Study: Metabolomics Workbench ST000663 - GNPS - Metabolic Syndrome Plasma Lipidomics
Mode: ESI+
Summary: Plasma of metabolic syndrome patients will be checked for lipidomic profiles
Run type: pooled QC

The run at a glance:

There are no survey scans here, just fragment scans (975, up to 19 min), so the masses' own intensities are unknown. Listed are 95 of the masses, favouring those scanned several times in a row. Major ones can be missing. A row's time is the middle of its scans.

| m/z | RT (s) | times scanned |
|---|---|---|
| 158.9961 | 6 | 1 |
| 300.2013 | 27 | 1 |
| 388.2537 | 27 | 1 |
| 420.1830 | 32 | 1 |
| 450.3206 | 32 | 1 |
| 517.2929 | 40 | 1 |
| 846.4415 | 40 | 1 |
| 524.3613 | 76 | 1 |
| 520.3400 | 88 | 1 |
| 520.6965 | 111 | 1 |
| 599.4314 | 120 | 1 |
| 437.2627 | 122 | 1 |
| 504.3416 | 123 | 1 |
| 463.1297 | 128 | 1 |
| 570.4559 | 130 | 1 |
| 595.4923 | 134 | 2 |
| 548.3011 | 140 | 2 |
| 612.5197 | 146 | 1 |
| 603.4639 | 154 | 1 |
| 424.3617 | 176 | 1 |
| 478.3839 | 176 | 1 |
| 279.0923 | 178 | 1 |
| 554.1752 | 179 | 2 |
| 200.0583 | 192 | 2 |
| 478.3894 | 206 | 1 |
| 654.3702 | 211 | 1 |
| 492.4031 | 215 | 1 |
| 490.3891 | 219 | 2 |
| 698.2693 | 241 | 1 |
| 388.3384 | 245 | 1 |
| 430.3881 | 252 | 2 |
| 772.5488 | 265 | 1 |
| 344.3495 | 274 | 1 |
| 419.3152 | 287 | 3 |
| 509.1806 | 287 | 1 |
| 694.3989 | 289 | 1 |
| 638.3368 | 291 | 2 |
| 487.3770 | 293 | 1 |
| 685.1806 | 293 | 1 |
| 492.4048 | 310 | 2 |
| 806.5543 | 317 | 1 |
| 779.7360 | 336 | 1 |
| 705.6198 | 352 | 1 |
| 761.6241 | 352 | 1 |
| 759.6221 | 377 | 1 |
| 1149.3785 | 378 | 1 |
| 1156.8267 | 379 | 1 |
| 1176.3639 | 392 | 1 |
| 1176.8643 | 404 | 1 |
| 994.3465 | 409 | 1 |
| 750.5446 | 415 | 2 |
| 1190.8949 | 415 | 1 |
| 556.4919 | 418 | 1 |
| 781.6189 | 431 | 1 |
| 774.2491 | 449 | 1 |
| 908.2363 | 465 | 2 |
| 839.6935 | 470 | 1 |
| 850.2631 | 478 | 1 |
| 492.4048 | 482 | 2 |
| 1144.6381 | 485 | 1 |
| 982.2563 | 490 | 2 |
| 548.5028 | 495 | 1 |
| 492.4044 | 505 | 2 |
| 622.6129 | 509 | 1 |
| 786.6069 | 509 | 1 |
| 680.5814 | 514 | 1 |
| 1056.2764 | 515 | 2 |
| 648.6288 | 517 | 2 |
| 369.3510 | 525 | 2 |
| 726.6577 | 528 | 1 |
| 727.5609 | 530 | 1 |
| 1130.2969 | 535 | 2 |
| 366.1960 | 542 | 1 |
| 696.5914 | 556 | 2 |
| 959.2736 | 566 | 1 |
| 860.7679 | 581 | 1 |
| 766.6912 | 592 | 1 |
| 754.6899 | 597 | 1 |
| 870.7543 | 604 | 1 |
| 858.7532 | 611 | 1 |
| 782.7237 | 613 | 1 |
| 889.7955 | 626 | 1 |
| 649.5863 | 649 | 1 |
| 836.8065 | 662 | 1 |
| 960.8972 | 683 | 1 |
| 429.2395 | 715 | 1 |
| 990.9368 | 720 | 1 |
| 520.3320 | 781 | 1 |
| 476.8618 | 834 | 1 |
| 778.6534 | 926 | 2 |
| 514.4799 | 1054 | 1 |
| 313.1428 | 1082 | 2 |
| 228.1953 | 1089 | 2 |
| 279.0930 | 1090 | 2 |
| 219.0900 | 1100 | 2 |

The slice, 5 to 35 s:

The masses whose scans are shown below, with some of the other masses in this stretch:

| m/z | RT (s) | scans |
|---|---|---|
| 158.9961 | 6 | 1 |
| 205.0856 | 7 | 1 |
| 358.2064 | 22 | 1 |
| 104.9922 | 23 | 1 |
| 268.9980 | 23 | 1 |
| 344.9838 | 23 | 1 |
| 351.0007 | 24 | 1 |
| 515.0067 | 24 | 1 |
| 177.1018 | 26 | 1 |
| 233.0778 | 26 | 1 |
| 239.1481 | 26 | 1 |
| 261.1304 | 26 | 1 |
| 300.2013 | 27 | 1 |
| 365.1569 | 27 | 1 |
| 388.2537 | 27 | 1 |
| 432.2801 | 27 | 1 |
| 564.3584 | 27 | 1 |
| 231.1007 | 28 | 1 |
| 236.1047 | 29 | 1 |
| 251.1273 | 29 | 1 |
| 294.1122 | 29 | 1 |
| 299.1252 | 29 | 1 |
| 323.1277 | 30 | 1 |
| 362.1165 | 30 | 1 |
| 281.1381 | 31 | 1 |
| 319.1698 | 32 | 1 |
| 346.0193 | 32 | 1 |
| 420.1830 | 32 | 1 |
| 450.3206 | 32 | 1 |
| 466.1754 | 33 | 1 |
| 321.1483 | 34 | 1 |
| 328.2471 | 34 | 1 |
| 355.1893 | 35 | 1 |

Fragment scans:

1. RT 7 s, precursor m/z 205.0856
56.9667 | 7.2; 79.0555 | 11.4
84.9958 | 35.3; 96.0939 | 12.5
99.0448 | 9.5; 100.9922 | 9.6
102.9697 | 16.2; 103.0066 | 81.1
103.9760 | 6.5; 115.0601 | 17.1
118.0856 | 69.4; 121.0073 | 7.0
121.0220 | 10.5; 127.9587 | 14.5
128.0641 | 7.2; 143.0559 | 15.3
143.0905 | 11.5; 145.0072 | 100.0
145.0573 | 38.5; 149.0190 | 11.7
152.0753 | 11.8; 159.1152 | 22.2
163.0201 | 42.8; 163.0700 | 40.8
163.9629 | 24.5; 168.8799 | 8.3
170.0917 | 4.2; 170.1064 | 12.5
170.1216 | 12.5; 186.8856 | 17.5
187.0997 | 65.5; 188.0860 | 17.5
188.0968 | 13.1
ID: Ion formula probably C12H13O3+. This spectrum alone may not be enough to confirm it. Much of the strong signal is not assigned to this ion.

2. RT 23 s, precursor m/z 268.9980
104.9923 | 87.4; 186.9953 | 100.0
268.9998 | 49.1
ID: Probably not a sample metabolite as such: salt cluster ion, C6H9O6Na4+. This scan alone may not settle the call. (p = 0.95)

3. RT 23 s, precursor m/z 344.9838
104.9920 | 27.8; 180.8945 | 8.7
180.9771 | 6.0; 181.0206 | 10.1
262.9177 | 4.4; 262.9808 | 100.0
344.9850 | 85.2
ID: Reads as inorganic or metal-containing ion. (p = 0.80)

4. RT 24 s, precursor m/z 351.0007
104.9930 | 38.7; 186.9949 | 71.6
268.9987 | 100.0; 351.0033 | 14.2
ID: Probably not a sample metabolite as such: salt cluster ion, C8H12O8Na5+. (p = 0.88)

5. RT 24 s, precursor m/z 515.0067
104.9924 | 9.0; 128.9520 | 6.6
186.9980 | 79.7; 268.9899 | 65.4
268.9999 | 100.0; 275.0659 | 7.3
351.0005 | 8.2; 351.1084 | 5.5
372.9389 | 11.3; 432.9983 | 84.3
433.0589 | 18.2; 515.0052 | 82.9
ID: Probably not a sample metabolite as such: salt cluster ion, C12H18O12Na7+. (p = 0.92)

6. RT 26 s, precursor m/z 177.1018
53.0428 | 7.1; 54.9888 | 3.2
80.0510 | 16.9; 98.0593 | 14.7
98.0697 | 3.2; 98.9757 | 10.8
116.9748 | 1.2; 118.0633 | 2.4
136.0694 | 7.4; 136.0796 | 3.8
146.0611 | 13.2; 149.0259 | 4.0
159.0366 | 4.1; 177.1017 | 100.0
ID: Ion formula C10H13N2O+; adduct and structure open.

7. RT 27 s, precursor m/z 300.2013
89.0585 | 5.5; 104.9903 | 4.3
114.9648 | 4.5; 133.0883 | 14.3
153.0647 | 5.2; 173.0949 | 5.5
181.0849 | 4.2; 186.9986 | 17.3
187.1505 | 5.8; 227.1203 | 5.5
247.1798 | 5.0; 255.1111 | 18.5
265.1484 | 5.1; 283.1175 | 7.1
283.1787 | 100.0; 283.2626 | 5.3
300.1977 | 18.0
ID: Ion formula C12H30NO7+; adduct and structure open. This scan alone may not settle the call.

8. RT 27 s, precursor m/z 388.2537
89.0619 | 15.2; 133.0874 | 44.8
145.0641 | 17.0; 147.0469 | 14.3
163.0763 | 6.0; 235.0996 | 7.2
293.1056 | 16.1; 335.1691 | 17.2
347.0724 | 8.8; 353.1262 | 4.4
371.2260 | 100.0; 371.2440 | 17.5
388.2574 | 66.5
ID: Ion formula C16H38NO9+; adduct and structure open. This scan alone may not settle the call.

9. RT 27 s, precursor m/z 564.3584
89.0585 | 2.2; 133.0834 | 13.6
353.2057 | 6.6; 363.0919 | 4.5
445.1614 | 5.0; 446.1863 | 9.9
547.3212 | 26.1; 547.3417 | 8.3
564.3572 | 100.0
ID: Ion formula probably C24H54NO13+. This scan alone may not settle the call.

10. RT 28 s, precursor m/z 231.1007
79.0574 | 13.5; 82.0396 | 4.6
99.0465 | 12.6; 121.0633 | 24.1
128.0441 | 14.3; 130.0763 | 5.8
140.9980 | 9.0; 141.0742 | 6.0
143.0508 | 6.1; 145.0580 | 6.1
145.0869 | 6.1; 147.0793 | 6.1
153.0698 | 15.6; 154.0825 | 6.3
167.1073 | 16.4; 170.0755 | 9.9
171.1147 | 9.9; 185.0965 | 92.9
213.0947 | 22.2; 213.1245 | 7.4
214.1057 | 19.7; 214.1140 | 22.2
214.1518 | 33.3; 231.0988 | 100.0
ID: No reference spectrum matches. No formula scored well. Mass differences fit CH2O2 to 185.0965.

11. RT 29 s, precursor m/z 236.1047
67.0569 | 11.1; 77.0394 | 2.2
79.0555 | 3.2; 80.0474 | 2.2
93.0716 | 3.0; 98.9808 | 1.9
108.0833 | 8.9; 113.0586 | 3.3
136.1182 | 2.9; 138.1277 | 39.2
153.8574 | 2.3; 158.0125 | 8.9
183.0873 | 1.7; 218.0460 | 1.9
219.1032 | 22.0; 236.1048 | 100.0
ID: Ion formula probably C9H19NO4P+. This scan alone may not settle the call. (p = 0.72).
Possible structures (probability):
O=P(O)(O)OCC1CCCN2CCCC12 as [M+H]+ (in silico) (0.07)
C[N+]1(C)C2CCC(C2)C1COP(=O)(O)O as [M]+ (0.03)
none of these (0.90)
Annotated peaks:
77.0394 C6H5+
138.1277 C9H16N+ (loss of H3PO4)
158.0125 C6H7O3P+•
236.1048 C9H19NO4P+ precursor

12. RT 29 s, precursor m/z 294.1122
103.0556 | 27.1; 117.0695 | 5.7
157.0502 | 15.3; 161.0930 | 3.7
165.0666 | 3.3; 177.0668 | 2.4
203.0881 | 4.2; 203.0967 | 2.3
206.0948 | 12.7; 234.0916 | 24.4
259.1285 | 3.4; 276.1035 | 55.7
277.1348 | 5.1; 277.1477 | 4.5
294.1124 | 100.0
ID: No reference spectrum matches. No formula scored well. Mass differences fit H2O to 276.1035, C2H4O2 to 234.0916. Low-mass fragments fit 117.0695 C9H9+.

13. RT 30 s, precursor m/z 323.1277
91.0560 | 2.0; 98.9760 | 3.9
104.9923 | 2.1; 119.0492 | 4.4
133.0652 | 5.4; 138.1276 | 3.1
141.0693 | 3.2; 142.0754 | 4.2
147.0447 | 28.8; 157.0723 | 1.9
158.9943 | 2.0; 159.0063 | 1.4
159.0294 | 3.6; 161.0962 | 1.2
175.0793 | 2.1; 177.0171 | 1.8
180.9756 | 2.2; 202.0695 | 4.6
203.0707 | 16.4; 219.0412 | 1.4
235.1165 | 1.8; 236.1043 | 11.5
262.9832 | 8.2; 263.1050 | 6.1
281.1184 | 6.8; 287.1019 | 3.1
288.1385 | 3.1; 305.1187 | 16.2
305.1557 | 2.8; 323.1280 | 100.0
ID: Likely formula C20H18O4 ([M+H]+, ion C20H19O4+). This scan alone may not settle the call. (p = 0.73).
Annotated peaks:
119.0492 C8H7O+
133.0652 C9H9O+
141.0693 C11H9+
147.0447 C9H7O2+
161.0962 C11H13O+
203.0707 C12H11O3+
281.1184 C18H17O3+ (loss of C2H2O)
305.1187 C20H17O3+ (loss of H2O)
323.1280 C20H19O4+ precursor

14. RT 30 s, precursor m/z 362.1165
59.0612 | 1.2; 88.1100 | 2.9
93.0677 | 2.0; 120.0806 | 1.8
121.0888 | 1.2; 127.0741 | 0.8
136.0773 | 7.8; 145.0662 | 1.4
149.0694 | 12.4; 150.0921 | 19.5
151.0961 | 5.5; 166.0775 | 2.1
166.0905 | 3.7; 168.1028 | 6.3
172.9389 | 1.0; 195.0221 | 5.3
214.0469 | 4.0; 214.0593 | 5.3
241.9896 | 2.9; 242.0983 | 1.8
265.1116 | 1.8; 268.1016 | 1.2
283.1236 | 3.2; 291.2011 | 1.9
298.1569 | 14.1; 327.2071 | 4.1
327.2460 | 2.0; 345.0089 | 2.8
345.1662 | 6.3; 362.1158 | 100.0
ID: Likely Omeprazole sulfone, COc1ccc2nc(S(=O)(=O)Cc3ncc(C)c(OC)c3C)[nH]c2c1 or a close isomer (C17H19N3O4S, [M+H]+). This scan alone may not settle the call. (p = 0.76).
Possible structures for C17H19N3O4S [M+H]+ (probability):
Omeprazole sulfone, COc1ccc2nc(S(=O)(=O)Cc3ncc(C)c(OC)c3C)[nH]c2c1 (0.24)
COc1c(C)cnc(CS(=O)(=O)c2nc3ccccc3n2OC)c1C (0.05)
none of these (0.71)
Annotated peaks:
59.0612 C2H7N2+
120.0806 C8H10N+
150.0921 C9H12NO+
168.1028 C9H14NO2+
268.1016 C13H18NO3S+ (loss of C4H2N2O)
298.1569 C17H20N3O2+ (loss of O2S)
362.1158 C17H20N3O4S+ precursor

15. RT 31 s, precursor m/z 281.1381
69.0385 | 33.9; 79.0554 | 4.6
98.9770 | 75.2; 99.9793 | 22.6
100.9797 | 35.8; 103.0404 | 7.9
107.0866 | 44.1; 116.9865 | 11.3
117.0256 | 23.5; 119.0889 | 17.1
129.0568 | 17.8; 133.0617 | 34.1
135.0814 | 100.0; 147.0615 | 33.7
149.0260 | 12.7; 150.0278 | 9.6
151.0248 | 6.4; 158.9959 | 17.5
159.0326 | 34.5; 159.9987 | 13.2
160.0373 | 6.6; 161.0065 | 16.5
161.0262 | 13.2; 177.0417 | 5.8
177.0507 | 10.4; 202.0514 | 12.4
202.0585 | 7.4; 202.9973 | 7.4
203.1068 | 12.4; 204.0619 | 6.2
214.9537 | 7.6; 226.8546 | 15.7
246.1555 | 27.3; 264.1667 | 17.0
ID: Ion formula probably C15H21O5+. Much of the strong signal is not assigned to this ion.

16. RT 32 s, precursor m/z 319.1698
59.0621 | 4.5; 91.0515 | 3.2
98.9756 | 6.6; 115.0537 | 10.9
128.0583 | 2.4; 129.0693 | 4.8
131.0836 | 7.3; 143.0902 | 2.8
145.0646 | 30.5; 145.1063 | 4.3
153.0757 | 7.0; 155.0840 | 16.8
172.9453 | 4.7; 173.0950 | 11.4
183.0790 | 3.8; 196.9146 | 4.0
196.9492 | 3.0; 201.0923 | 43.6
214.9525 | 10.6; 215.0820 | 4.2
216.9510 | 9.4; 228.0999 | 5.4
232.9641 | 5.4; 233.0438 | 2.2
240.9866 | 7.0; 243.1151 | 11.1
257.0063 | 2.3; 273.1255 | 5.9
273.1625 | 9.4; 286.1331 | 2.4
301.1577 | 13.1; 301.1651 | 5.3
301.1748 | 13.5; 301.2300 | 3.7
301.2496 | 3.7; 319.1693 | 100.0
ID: Ion formula probably C22H23O2+.

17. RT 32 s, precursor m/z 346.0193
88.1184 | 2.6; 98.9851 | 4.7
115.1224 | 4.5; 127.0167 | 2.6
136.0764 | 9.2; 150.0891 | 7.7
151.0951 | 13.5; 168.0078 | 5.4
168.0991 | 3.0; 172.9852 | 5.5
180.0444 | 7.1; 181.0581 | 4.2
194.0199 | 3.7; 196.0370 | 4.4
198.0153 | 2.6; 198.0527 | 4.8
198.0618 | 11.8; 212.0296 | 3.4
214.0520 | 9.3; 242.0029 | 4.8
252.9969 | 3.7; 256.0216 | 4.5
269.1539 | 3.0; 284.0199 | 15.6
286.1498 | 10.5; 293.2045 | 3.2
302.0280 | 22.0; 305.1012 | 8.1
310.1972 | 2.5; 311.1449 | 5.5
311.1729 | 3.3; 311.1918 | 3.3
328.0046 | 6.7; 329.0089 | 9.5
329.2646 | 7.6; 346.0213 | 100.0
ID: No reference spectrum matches. No formula scored well. Low-mass fragments fit 136.0764 C8H10NO+, 115.1224 C6H15N2+. Often a marker: 136.0764 (tyrosine immonium); isomers are possible.

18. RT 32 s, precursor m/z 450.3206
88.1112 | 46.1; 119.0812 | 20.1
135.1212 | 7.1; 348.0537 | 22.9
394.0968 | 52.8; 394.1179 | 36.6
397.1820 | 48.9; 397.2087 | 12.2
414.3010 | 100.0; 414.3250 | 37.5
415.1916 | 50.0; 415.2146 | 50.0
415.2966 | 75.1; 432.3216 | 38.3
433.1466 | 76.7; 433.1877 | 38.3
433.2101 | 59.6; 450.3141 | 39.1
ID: Likely formula C26H43NO5 ([M+H]+, ion C26H44NO5+). Much of the strong signal is not assigned to this ion.

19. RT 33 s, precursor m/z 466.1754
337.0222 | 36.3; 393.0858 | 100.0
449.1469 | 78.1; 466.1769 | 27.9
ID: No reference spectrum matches. Formula candidates: C25H28ClF3NO2+, score 0.17.

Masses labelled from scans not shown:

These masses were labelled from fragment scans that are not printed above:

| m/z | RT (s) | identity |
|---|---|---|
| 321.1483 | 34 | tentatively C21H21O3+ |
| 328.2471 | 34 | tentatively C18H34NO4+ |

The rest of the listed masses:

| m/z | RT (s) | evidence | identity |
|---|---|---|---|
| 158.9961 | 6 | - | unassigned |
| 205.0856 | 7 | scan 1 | tentatively C12H13O3+ (the spectrum may be mixed) |
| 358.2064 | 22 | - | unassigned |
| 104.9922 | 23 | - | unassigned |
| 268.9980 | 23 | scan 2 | probably a salt cluster ion |
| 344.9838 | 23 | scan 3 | probably an inorganic or metal-containing ion |
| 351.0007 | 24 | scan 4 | probably a salt cluster ion |
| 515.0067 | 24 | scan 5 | probably a salt cluster ion |
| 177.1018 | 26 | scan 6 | probably C10H13N2O+ |
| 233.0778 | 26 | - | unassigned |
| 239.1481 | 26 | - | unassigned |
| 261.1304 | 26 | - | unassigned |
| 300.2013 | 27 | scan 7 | probably C12H30NO7+ |
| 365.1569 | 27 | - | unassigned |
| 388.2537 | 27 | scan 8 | probably C16H38NO9+ |
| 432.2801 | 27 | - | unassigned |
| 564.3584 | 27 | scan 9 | tentatively C24H54NO13+ |
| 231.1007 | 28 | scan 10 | unassigned |
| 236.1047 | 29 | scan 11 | tentatively C9H19NO4P+ |
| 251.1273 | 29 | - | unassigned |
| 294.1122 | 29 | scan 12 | unassigned |
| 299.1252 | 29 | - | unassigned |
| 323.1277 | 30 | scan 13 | probably C20H18O4 [M+H]+ |
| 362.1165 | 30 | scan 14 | likely Omeprazole sulfone or an isomer, C17H19N3O4S [M+H]+ |
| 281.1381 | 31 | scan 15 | tentatively C15H21O5+ (the spectrum may be mixed) |
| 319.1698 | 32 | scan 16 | tentatively C22H23O2+ |
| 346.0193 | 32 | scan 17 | unassigned |
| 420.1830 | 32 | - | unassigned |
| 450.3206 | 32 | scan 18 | probably C26H43NO5 [M+H]+ (the spectrum may be mixed) |
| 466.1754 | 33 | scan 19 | unassigned |
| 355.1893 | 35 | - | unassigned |